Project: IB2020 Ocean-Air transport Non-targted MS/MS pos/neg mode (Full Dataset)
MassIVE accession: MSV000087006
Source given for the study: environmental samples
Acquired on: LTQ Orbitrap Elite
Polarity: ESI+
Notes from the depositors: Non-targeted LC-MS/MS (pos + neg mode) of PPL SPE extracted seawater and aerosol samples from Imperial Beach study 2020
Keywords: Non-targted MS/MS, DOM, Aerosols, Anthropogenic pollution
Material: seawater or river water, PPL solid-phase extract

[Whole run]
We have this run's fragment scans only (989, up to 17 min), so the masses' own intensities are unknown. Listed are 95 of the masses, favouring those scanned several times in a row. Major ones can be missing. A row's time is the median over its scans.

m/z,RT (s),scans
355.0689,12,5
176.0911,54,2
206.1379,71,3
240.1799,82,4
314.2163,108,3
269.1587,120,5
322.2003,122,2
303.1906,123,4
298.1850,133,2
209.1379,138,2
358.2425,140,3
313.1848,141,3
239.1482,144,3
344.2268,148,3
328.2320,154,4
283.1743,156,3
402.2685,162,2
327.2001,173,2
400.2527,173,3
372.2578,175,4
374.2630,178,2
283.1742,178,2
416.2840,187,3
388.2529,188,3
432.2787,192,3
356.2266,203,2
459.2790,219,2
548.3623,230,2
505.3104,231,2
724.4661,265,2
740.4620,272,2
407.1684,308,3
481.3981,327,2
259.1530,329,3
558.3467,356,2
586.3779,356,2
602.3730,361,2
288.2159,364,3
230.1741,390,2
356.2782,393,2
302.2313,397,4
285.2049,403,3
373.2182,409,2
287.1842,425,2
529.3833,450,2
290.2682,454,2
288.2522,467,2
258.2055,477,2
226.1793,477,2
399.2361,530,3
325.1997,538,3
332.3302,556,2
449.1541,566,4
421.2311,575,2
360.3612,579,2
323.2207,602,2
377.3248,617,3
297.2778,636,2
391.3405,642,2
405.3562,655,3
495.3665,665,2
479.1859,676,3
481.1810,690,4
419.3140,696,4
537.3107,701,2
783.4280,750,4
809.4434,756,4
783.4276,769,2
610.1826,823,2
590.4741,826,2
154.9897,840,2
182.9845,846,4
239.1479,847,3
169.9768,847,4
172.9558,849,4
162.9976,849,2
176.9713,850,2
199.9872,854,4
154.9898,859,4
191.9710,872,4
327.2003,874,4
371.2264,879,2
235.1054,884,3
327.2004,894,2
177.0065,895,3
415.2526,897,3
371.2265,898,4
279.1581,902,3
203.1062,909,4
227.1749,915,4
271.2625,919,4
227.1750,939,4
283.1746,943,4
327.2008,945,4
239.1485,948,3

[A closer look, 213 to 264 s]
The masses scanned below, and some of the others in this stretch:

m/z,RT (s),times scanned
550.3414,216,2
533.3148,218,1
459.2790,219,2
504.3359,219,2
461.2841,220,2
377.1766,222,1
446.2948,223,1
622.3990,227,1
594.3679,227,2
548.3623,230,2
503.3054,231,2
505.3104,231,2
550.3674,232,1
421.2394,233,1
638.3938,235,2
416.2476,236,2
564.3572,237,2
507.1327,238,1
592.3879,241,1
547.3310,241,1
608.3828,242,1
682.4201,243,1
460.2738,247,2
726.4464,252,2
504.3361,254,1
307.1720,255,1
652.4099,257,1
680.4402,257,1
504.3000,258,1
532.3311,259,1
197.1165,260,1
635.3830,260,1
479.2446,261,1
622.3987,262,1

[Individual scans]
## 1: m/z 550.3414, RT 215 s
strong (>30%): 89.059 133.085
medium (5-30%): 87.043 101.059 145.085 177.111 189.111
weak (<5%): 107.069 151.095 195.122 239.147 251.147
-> [M+NH4]+ of C23H48O13; a weak lead is OCCOCCOCCOCC(COCCOCCO)(COCCOCCO)COCCOCCO or something close to it.
Peak assignments:
  189.111: C9H17O4+
  177.111: C8H17O4+
  145.085: C7H13O3+
  133.085: C6H13O3+
  101.059: C5H9O2+
  89.059: C4H9O2+
  87.043: C4H7O2+

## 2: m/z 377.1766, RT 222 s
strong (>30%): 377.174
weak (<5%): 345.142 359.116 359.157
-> Ion formula C15H30NaO9+; adduct and structure open. This ion alone may not settle the call.

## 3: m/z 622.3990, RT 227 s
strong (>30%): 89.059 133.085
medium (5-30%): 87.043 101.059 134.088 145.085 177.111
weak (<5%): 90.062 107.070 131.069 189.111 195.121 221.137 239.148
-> Ion C27H60NO14+, likely [M+NH4]+ of C27H56O14; structure open. Likely class: Organooxygen compounds.
Peak assignments:
  177.111: C8H17O4+
  145.085: C7H13O3+
  133.085: C6H13O3+
  101.059: C5H9O2+
  89.059: C4H9O2+
  87.043: C4H7O2+
Candidates for C27H56O14 [M+NH4]+, with the chance of each:
  COCCOCCOCCOCCOCCOCCOCCOCCOCCOCCOCCOCCOCCO: 24%
  OCCOCCOCCOCCOCCOCCOCCCOCCOCCOCCOCCOCCOCCO (in silico): 4%
  CC(COCCOCCOCCOCCOCCOCCO)OCCOCCOCCOCCOCCOCCO (in silico): 3%
  CC(O)COCCOCCOCCOCCOCCOCCOCCOCCOCCOCCOCCOCCO (in silico): 3%
  something else: 66%

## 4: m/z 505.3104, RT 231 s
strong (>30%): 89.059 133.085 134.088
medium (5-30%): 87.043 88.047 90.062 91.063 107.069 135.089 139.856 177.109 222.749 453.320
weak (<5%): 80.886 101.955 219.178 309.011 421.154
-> [M+H]+ of C22H46O12, probably undecaethylene glycol, OCCOCCOCCOCCOCCOCCOCCOCCOCCOCCOCCO. What was isolated is the M+2 isotope of that ion.

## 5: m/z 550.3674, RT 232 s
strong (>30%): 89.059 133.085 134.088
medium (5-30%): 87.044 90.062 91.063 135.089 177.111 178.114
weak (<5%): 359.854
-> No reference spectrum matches. Formula: undetermined. Fragments with one fitting formula: 133.085 C6H13O3+, 89.059 C4H9O2+, 87.044 C4H7O2+. Possible markers: 133.085 (polyethylene glycol unit), 89.059 (polyethylene glycol unit).

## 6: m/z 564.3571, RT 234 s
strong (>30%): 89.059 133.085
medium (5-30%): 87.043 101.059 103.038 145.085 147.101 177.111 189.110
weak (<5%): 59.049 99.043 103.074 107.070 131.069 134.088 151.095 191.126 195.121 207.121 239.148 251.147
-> [M+NH4]+ of C24H50O13: dodecaethylene glycol, OCCOCCOCCOCCOCCOCCOCCOCCOCCOCCOCCOCCO, or an isomer much like it. Likely class: Organooxygen compounds.
Peak assignments:
  189.110: C9H17O4+
  177.111: C8H17O4+
  147.101: C7H15O3+
  145.085: C7H13O3+
  133.085: C6H13O3+
  103.038: C4H7O3+
  101.059: C5H9O2+
  99.043: C5H7O2+
  89.059: C4H9O2+
  87.043: C4H7O2+
Candidates for C24H50O13 [M+NH4]+, with the chance of each:
  dodecaethylene glycol, OCCOCCOCCOCCOCCOCCOCCOCCOCCOCCOCCOCCO: 46%
  something else: 54%

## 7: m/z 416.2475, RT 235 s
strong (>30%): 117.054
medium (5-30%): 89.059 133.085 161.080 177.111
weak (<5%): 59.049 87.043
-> [M+NH4]+ of C17H34O10; a weak lead is COC(=O)COCCOCCOCCOCCOCCOCCOCCO or something close to it. Likely class: Carboxylic acids and derivatives.
Peak assignments:
  177.111: C8H17O4+
  161.080: C7H13O4+
  133.085: C6H13O3+
  117.054: C5H9O3+
  89.059: C4H9O2+
Candidates for C17H34O10 [M+NH4]+, with the chance of each:
  COC(=O)COCCOCCOCCOCCOCCOCCOCCO: 38%
  something else: 62%

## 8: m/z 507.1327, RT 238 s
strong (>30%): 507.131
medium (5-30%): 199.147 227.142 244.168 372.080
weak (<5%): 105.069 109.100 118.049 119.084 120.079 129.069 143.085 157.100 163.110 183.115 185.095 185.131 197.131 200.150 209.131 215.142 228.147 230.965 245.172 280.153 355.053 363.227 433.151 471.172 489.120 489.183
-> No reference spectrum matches. Formula: undetermined. Losses from the precursor: H2O to 489.120. Fragments with one fitting formula: 157.100 C12H13+, 143.085 C11H11+, 118.049 C4H8NO3+.

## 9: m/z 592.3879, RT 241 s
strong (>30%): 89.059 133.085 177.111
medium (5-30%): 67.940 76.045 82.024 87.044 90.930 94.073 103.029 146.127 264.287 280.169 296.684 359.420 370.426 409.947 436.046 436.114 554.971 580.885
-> Ion C26H58NO13+, likely [M+NH4]+ of C26H54O13; structure open. A better scan would help confirm this.
Peak assignments:
  177.111: C8H17O4+
  133.085: C6H13O3+
  89.059: C4H9O2+
  87.044: C4H7O2+
Candidates for C26H54O13 [M+NH4]+, with the chance of each:
  OCCOCCOCCOCCOCCOCCCCOCCOCCOCCOCCOCCOCCO: 24%
  something else: 76%

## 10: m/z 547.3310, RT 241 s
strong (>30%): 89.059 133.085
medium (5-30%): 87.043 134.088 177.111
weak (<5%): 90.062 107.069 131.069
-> Comes out with scan 6, and the two masses fit one molecule, C24H50O13, as [M+NH4]+ there and [M+H]+ here. [M+H]+ of C24H50O13, probably dodecaethylene glycol, OCCOCCOCCOCCOCCOCCOCCOCCOCCOCCOCCOCCO. Likely class: Organooxygen compounds.
Peak assignments:
  177.111: C8H17O4+
  133.085: C6H13O3+
  131.069: C6H11O3+
  89.059: C4H9O2+
  87.043: C4H7O2+
Candidates for C24H50O13 [M+H]+, with the chance of each:
  dodecaethylene glycol, OCCOCCOCCOCCOCCOCCOCCOCCOCCOCCOCCOCCO: 84%
  something else: 16%

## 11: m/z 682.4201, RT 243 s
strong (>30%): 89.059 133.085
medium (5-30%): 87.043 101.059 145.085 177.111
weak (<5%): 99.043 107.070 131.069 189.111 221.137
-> Ion C29H64NO16+, likely [M+NH4]+ of C29H60O16; structure open.
Peak assignments:
  177.111: C8H17O4+
  145.085: C7H13O3+
  133.085: C6H13O3+
  101.059: C5H9O2+
  89.059: C4H9O2+
  87.043: C4H7O2+
Candidates for C29H60O16 [M+NH4]+, with the chance of each:
  OCCOCCOCCOCCOCCOCCOCCOCC(O)COCCOCCOCCOCCOCCOCCO (in silico): 9%
  COC(O)COCCOCCOCCOCCOCCOCCOCCOCCOCCOCCOCCOCCOCCO: 5%
  OCCOCCOCCOCCOCCOCCOCC(O)CC(O)COCCOCCOCCOCCOCCOCCO (in silico): 3%
  something else: 83%

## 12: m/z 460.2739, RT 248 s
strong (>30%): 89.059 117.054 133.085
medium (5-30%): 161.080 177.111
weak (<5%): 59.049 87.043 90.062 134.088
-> [M+NH4]+ of C19H38O11, probably COC(=O)COCCOCCOCCOCCOCCOCCOCCOCCO. Likely class: Carboxylic acids and derivatives.
Peak assignments:
  177.111: C8H17O4+
  161.080: C7H13O4+
  133.085: C6H13O3+
  117.054: C5H9O3+
  89.059: C4H9O2+
Candidates for C19H38O11 [M+NH4]+, with the chance of each:
  COC(=O)COCCOCCOCCOCCOCCOCCOCCOCCO: 74%
  O=C(O)CCOCCOCCOCCOCCOCCOCCOCCOCCO: 5%
  something else: 21%

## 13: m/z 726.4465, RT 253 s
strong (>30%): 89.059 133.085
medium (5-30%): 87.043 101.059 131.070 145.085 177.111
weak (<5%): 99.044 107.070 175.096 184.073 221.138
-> Ion C31H68NO17+, likely [M+NH4]+ of C31H64O17; structure open. Likely class: Glycerolipids.
Peak assignments:
  177.111: C8H17O4+
  175.096: C8H15O4+
  145.085: C7H13O3+
  133.085: C6H13O3+
  131.070: C6H11O3+
  107.070: C4H11O3+
  101.059: C5H9O2+
  89.059: C4H9O2+
  87.043: C4H7O2+
Candidates for C31H64O17 [M+NH4]+, with the chance of each:
  OCCOCCOCCOCCOCCOCCOCCOCC(O)COCCOCCOCCOCCOCCOCCOCCO (in silico): 7%
  OCCOCCOCCOCCOCCOCCOCCOCCOCC(O)COCCOCCOCCOCCOCCOCCO (in silico): 3%
  something else: 90%

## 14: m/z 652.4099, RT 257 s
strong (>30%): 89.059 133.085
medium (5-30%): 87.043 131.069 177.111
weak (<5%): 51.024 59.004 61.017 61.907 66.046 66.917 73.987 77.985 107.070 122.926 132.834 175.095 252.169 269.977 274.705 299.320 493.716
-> [M+NH4]+ of C28H58O15, probably HO-PEG14-OH, OCCOCCOCCOCCOCCOCCOCCOCCOCCOCCOCCOCCOCCOCCO. Likely class: Organooxygen compounds.
Peak assignments:
  177.111: C8H17O4+
  175.095: C8H15O4+
  133.085: C6H13O3+
  131.069: C6H11O3+
  107.070: C4H11O3+
  89.059: C4H9O2+
  87.043: C4H7O2+
Candidates for C28H58O15 [M+NH4]+, with the chance of each:
  HO-PEG14-OH, OCCOCCOCCOCCOCCOCCOCCOCCOCCOCCOCCOCCOCCOCCO: 84%
  something else: 16%

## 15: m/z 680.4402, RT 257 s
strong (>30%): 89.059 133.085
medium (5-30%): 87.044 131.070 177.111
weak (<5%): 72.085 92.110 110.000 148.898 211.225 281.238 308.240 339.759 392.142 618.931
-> Ion C30H66NO15+, likely [M+NH4]+ of C30H62O15; structure open. Likely class: Organooxygen compounds.
Peak assignments:
  177.111: C8H17O4+
  133.085: C6H13O3+
  131.070: C6H11O3+
  89.059: C4H9O2+
  87.044: C4H7O2+
Candidates for C30H62O15 [M+NH4]+, with the chance of each:
  CCOCCOCCOCCOCCOCCOCCOCCOCCOCCOCCOCCOCCOCCOCCO: 43%
  OCCOCCOCCOCCOCCOCCOCCCCOCCOCCOCCOCCOCCOCCOCCO: 17%
  something else: 40%

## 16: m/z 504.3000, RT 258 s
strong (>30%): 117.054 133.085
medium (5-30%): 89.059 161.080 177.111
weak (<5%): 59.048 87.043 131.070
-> [M+NH4]+ of C21H42O12, probably COC(=O)COCCOCCOCCOCCOCCOCCOCCOCCOCCO. Likely class: Carboxylic acids and derivatives.
Peak assignments:
  177.111: C8H17O4+
  161.080: C7H13O4+
  133.085: C6H13O3+
  117.054: C5H9O3+
  89.059: C4H9O2+
Candidates for C21H42O12 [M+NH4]+, with the chance of each:
  COC(=O)COCCOCCOCCOCCOCCOCCOCCOCCOCCO: 79%
  something else: 21%

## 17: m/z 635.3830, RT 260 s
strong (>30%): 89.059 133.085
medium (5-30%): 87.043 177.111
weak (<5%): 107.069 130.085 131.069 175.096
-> Appears at about the same time as scan 14, and the two masses fit one molecule, C28H58O15, as [M+NH4]+ there and [M+H]+ here. [M+H]+ of C28H58O15, probably HO-PEG14-OH, OCCOCCOCCOCCOCCOCCOCCOCCOCCOCCOCCOCCOCCOCCO. Likely class: Organooxygen compounds.
Peak assignments:
  177.111: C8H17O4+
  133.085: C6H13O3+
  131.069: C6H11O3+
  107.069: C4H11O3+
  89.059: C4H9O2+
  87.043: C4H7O2+
Candidates for C28H58O15 [M+H]+, with the chance of each:
  HO-PEG14-OH, OCCOCCOCCOCCOCCOCCOCCOCCOCCOCCOCCOCCOCCOCCO: 72%
  something else: 28%

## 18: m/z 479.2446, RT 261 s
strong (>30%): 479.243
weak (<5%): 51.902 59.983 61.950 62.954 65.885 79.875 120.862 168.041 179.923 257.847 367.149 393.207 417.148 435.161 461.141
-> Ion formula C20H40NaO11+; adduct and structure open. This ion alone may not settle the call.

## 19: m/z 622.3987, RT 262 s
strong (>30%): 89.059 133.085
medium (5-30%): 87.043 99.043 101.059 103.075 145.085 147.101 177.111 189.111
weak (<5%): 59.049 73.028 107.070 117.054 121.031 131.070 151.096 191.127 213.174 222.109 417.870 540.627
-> Ion C27H60NO14+, likely [M+NH4]+ of C27H56O14; structure open. Likely class: Organooxygen compounds.
Peak assignments:
  189.111: C9H17O4+
  177.111: C8H17O4+
  147.101: C7H15O3+
  145.085: C7H13O3+
  133.085: C6H13O3+
  107.070: C4H11O3+
  103.075: C5H11O2+
  101.059: C5H9O2+
  99.043: C5H7O2+
  89.059: C4H9O2+
  87.043: C4H7O2+
Candidates for C27H56O14 [M+NH4]+, with the chance of each:
  COCCOCCOCCOCCOCCOCCOCCOCCOCCOCCOCCOCCOCCO: 24%
  OCCOCCOCCOCCOCCOCCOCCCOCCOCCOCCOCCOCCOCCO (in silico): 4%
  CC(COCCOCCOCCOCCOCCOCCO)OCCOCCOCCOCCOCCOCCO (in silico): 3%
  CC(O)COCCOCCOCCOCCOCCOCCOCCOCCOCCOCCOCCOCCO (in silico): 3%
  something else: 66%

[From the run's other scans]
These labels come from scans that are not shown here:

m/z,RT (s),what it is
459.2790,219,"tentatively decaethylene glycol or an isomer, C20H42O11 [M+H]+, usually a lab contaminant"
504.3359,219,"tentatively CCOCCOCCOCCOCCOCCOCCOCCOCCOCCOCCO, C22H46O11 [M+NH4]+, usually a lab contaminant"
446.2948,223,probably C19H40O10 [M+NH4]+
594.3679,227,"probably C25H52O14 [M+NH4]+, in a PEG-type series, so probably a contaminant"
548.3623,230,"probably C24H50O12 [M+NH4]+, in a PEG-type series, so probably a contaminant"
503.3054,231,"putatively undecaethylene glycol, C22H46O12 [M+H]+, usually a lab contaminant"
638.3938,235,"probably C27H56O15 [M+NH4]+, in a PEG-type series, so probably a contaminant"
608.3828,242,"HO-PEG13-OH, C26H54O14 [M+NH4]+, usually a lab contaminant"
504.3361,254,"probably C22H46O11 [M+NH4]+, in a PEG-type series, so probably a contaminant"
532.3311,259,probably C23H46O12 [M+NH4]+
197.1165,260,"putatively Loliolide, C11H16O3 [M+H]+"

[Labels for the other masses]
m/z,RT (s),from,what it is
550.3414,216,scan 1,"tentatively OCCOCCOCCOCC(COCCOCCO)(COCCOCCO)COCCOCCO or an isomer, C23H48O13 [M+NH4]+, usually a lab contaminant"
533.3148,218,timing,"probably [M+H]+ of the molecule that gives 550.3414 (tentatively OCCOCCOCCOCC(COCCOCCO)(COCCOCCO)COCCOCCO or an isomer), usually a lab contaminant"
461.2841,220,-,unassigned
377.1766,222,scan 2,probably C15H30NaO9+
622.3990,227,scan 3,probably C27H56O14 [M+NH4]+
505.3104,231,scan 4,perhaps an isotope peak of C22H47O12+
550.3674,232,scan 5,unassigned
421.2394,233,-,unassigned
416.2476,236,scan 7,"tentatively COC(=O)COCCOCCOCCOCCOCCOCCOCCO or an isomer, C17H34O10 [M+NH4]+, usually a lab contaminant"
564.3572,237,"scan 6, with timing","probably [M+NH4]+ of the molecule that gives 547.3310 (likely dodecaethylene glycol), usually a lab contaminant"
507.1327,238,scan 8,unassigned
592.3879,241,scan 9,"probably C26H54O13 [M+NH4]+, in a PEG-type series, so probably a contaminant"
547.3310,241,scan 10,"likely dodecaethylene glycol, C24H50O13 [M+H]+, usually a lab contaminant"
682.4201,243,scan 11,"probably C29H60O16 [M+NH4]+, in a PEG-type series, so probably a contaminant"
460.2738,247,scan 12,"likely COC(=O)COCCOCCOCCOCCOCCOCCOCCOCCO, C19H38O11 [M+NH4]+, usually a lab contaminant"
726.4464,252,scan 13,"probably C31H64O17 [M+NH4]+, in a PEG-type series, so probably a contaminant"
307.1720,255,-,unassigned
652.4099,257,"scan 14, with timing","probably [M+NH4]+ of the molecule that gives 635.3830 (likely HO-PEG14-OH), usually a lab contaminant"
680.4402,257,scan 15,probably C30H62O15 [M+NH4]+
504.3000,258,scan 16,"likely COC(=O)COCCOCCOCCOCCOCCOCCOCCOCCOCCO, C21H42O12 [M+NH4]+, usually a lab contaminant"
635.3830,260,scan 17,"likely HO-PEG14-OH, C28H58O15 [M+H]+, usually a lab contaminant"
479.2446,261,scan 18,probably C20H40NaO11+
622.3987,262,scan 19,probably C27H56O14 [M+NH4]+

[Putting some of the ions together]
- At 216 s, 2 masses probably come from one molecule, tentatively OCCOCCOCCOCC(COCCOCCO)(COCCOCCO)COCCOCCO or an isomer (C23H48O13), usually a lab contaminant: 550.3414 [M+NH4]+ and 533.3148 [M+H]+.
- At 241 s, 2 masses probably come from one molecule, likely dodecaethylene glycol (C24H50O13), usually a lab contaminant: 547.3310 [M+H]+ and 564.3572 [M+NH4]+.
- At 260 s, 2 masses probably come from one molecule, likely HO-PEG14-OH (C28H58O15), usually a lab contaminant: 635.3830 [M+H]+ and 652.4099 [M+NH4]+.